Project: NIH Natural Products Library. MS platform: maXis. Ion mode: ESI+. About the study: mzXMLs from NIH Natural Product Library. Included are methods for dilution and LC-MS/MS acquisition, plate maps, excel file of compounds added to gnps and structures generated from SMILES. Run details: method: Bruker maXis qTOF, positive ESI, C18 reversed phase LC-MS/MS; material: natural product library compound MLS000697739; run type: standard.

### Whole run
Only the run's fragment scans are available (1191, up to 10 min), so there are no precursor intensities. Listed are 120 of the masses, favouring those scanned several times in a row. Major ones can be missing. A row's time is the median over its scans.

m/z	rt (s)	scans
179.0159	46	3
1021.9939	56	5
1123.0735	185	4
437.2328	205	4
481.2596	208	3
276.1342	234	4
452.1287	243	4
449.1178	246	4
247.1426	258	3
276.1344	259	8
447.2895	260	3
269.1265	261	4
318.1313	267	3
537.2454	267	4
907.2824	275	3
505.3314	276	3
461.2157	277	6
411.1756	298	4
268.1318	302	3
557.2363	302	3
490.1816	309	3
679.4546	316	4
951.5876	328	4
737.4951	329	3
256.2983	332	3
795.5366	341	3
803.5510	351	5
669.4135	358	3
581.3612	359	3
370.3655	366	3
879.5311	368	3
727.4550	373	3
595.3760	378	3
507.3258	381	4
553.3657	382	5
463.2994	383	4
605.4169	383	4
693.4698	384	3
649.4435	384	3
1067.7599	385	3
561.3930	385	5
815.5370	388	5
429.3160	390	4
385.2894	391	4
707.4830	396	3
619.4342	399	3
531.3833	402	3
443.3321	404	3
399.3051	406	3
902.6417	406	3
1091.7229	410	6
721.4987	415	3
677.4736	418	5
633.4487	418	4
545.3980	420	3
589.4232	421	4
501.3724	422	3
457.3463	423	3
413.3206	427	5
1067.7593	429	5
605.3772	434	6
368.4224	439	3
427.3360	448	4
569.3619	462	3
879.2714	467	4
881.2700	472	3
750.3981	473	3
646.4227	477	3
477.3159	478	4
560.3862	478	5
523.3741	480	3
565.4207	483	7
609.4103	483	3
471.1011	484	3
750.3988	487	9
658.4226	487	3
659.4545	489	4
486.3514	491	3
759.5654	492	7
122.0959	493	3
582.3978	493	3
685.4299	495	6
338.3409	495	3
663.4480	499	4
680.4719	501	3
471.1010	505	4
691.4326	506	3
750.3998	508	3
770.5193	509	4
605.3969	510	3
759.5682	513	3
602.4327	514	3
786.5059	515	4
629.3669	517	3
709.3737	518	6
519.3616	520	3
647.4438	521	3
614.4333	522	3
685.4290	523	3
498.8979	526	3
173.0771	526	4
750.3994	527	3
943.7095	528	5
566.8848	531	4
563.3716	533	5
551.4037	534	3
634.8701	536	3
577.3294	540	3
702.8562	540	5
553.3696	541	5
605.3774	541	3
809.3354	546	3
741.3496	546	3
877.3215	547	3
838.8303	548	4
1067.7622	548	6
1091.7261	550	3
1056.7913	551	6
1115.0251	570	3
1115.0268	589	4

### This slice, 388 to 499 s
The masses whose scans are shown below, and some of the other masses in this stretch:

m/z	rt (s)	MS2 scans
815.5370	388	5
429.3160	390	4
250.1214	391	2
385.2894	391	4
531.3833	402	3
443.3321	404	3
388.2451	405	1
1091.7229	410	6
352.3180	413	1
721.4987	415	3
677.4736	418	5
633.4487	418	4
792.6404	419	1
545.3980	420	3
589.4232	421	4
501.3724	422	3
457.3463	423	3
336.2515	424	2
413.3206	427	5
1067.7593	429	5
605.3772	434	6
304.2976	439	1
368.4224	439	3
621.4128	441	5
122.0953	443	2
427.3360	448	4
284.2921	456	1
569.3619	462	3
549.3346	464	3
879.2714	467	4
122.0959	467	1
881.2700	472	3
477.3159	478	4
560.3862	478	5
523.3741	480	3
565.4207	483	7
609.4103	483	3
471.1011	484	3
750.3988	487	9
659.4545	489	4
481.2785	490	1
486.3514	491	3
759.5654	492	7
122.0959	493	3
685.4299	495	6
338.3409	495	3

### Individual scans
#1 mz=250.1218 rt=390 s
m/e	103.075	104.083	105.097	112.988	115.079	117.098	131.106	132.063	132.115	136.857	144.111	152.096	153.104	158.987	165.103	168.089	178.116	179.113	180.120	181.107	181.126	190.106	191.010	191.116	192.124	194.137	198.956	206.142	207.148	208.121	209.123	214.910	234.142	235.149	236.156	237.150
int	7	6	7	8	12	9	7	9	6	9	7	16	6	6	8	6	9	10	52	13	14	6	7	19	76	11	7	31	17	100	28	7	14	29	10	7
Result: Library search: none. Formula: undetermined. By mass alone: 132.115 C5H14N3O+, 104.083 C3H10N3O+.

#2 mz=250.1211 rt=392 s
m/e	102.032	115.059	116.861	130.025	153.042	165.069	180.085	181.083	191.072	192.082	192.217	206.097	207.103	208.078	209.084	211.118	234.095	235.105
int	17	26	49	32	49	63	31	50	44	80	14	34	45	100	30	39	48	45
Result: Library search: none. Candidate ion formulas, none certain: C17H16NO+, score 0.79. If right, neutral C17H15NO, [M+H]+. Under C17H16NO+: fragments: 234.095 C16H12NO+, 208.078 C14H10NO+, 206.097 C15H12N+, 192.082 C14H10N+, 165.069 C13H9+, 102.032 C7H4N+.

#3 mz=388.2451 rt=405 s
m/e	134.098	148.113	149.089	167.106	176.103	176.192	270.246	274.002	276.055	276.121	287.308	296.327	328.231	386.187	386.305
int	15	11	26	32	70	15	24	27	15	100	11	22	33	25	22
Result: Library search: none. Candidate ion formulas, none certain: C23H34NO4+, score 0.13.

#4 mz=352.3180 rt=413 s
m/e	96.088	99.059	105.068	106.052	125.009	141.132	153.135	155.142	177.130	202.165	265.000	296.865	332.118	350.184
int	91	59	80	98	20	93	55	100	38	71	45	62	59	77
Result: Ion formula probably C22H42NO2+. This scan alone may not settle the call. Some main peaks are unassigned, so the spectrum may be mixed.

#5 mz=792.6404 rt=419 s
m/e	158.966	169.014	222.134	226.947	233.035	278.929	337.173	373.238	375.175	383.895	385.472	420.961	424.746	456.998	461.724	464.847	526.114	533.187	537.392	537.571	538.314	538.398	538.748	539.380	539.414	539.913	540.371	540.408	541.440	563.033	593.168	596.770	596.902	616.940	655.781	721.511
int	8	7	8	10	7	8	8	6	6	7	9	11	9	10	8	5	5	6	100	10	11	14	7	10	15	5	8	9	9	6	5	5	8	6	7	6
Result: Ion formula probably C49H87NNaO5+. Another ion of the same compound would help confirm this. (p = 0.66).
Assigned peaks:
  540.371: C31H51NNaO5+
  537.392: C33H54NaO4+
  222.134: C9H20NO5+
  169.014: C7H5O5+

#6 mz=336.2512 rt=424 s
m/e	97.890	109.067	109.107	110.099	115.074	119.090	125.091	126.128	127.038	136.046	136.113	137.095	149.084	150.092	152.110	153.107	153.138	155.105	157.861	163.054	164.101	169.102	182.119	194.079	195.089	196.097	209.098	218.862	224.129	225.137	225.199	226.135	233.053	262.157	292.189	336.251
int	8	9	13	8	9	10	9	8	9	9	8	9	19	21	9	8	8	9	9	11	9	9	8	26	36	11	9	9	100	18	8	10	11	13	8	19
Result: Ion formula C20H34NO3+; adduct and structure open. (p = 0.93).
Assigned peaks:
  336.251: C20H34NO3+ (precursor)
  292.189: C17H26NO3+ loss of C3H8
  224.129: C12H18NO3+ loss of C8H16
  196.097: C10H14NO3+ loss of C10H20
  182.119: C10H16NO2+ loss of C10H18O
  169.102: C13H13+
  150.092: C9H12NO+ loss of C11H22O2
  137.095: C9H13O+ loss of C11H21NO2
  136.113: C9H14N+
  127.038: C6H7O3+
  126.128: C8H16N+
  115.074: C6H11O2+

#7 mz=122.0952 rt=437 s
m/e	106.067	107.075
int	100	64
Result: [M+H]+ of C8H11N; best candidate, uncertain: N,N-Dimethylaniline, CN(C)c1ccccc1. (p = 0.58). Class: Pyridines and derivatives.
Ranked candidates for C8H11N [M+H]+:
  0.58 N,N-Dimethylaniline, CN(C)c1ccccc1
  0.05 2,4,6-Trimethylpyridine, Cc1cc(C)nc(C)c1
  0.37 something else
Assigned peaks:
  106.067: C7H8N+ loss of CH4

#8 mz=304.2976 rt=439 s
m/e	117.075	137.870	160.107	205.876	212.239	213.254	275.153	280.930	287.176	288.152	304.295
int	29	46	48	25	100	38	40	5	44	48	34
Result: Tentatively Benzododecinium, CCCCCCCCCCCC[N+](C)(C)Cc1ccccc1 or a related isomer (C21H38N, [M]+). Some main peaks are unassigned, so the spectrum may be mixed.

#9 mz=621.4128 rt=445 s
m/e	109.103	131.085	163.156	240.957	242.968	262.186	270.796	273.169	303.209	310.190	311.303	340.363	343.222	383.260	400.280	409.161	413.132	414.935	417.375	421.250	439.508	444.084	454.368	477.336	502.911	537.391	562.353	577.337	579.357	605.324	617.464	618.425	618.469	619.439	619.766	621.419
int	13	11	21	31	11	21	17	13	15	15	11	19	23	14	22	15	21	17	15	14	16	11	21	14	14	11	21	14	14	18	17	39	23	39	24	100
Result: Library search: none. Formula: undetermined. By mass alone: 163.156 C6H19N4O+, 109.103 C8H13+.

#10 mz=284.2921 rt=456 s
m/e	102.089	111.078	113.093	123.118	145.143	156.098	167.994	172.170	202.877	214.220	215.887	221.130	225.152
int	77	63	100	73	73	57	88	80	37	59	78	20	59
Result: Ion formula probably C18H38NO+. This scan alone may not settle the call. Some main peaks are unassigned, so the spectrum may be mixed.

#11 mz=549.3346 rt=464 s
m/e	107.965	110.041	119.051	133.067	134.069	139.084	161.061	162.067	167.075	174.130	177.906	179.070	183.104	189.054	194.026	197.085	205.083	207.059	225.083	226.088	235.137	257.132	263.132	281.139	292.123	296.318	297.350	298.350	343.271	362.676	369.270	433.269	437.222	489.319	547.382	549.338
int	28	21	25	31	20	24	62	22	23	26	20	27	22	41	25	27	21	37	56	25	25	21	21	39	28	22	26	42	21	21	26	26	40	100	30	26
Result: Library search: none. Candidate ion formulas, none certain: C30H49N2O5S+, score 0.08. Mass differences fit C2H4O2 to 489.319, C6H12O6 to 369.270.

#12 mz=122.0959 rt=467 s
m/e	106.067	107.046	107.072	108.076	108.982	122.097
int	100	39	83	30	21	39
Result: [M+H]+ of C8H11N; best candidate, uncertain: N,N-Dimethylaniline, CN(C)c1ccccc1. (p = 0.53).
Ranked candidates for C8H11N [M+H]+:
  0.53 N,N-Dimethylaniline, CN(C)c1ccccc1
  0.47 something else
Assigned peaks:
  122.097: C8H12N+ (precursor)
  106.067: C7H8N+ loss of CH4

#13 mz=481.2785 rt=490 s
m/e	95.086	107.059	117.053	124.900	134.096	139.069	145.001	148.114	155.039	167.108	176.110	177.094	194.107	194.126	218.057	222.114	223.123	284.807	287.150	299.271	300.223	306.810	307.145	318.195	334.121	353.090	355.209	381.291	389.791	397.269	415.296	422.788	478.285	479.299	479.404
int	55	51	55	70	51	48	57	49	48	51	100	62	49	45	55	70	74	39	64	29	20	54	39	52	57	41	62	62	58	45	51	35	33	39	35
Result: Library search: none. Formula: undetermined. By mass alone: 117.053 C5H9O3+, 95.086 C7H11+.

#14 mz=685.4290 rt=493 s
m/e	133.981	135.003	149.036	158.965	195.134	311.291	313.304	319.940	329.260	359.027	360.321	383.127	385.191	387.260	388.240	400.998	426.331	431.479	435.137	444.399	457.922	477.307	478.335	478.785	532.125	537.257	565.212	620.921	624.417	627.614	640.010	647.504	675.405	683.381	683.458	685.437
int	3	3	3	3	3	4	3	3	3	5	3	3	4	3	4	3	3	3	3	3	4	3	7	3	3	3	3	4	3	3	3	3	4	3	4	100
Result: Ion formula probably C42H63NaO4P+. Another ion of the same compound would help confirm this.

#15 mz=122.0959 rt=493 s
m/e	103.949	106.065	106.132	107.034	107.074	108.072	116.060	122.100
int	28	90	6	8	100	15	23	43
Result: Ion C8H12N+, likely [M+H]+ of C8H11N; structure open. (p = 0.96).
Ranked candidates for C8H11N [M+H]+:
  0.35 N,N-Dimethylaniline, CN(C)c1ccccc1
  0.11 2,4,6-Trimethylpyridine, Cc1cc(C)nc(C)c1
  0.54 something else
Assigned peaks:
  106.065: C7H8N+ loss of CH4

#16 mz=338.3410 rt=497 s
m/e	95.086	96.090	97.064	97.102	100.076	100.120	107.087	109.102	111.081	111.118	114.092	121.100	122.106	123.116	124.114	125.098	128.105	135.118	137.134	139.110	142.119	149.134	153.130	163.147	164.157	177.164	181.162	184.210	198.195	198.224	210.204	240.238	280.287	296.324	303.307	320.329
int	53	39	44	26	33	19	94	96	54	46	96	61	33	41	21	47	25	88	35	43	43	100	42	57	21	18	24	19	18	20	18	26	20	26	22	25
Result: Level 3: C22H43NO | [M+H]+ | FA 22:1 amide or isomer. Compound class: fatty acid amide.
Assigned peaks:
  303.307: C22H39+ loss of H2O + NH3
  177.164: C13H21+
  163.147: C12H19+
  153.130: C10H17O+ loss of C12H27N
  149.134: C11H17+
  137.134: C10H17+
  135.118: C10H15+
  125.098: C8H13O+
  123.116: C9H15+
  121.100: C9H13+
  114.092: C6H12NO+
  111.118: C8H15+
  109.102: C8H13+
  107.087: C8H11+
  100.076: C5H10NO+
  97.102: C7H13+
  95.086: C7H11+

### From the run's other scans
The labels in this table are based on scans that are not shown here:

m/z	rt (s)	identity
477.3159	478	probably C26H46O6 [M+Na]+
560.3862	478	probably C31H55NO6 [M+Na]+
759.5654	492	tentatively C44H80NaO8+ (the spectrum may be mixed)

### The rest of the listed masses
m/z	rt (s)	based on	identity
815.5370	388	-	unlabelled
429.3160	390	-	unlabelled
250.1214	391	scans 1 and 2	unlabelled
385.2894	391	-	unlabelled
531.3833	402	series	probably a PEG-type polymer or detergent, in a series with steps of C2H4O
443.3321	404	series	probably a PEG-type polymer or detergent, in a series with steps of C2H4O
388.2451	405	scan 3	unlabelled
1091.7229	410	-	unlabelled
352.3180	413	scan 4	tentatively C22H42NO2+ (the spectrum may be mixed)
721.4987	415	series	probably a PEG-type polymer or detergent, in a series with steps of C2H4O
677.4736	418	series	probably a PEG-type polymer or detergent, in a series with steps of C2H4O
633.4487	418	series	probably a PEG-type polymer or detergent, in a series with steps of C2H4O
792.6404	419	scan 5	tentatively C49H87NNaO5+
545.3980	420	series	probably a PEG-type polymer or detergent, in a series with steps of C2H4O
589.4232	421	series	probably a PEG-type polymer or detergent, in a series with steps of C2H4O
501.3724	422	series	probably a PEG-type polymer or detergent, in a series with steps of C2H4O
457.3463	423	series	probably a PEG-type polymer or detergent, in a series with steps of C2H4O
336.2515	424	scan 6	C20H34NO3+
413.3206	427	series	probably a PEG-type polymer or detergent, in a series with steps of C2H4O
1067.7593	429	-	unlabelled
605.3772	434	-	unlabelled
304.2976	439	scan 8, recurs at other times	tentatively Benzododecinium or an isomer, C21H38N [M]+ (the spectrum may be mixed), usually a lab contaminant (perhaps background, or a peak's tail)
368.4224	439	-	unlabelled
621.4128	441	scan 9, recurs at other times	unlabelled (perhaps background, or a peak's tail)
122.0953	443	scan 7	tentatively N,N-Dimethylaniline, C8H11N [M+H]+, usually a lab contaminant
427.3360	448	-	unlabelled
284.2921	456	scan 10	tentatively C18H38NO+ (the spectrum may be mixed)
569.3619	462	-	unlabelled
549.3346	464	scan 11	unlabelled
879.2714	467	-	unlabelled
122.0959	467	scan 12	tentatively N,N-Dimethylaniline, C8H11N [M+H]+, usually a lab contaminant
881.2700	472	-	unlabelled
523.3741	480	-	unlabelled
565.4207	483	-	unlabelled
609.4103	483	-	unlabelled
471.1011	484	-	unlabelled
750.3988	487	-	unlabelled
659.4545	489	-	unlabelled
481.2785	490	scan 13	unlabelled
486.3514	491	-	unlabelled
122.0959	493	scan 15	probably C8H11N [M+H]+
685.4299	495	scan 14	tentatively C42H63NaO4P+
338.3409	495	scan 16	tentatively FA 22:1 amide or an isomer, C22H43NO [M+H]+, usually a lab contaminant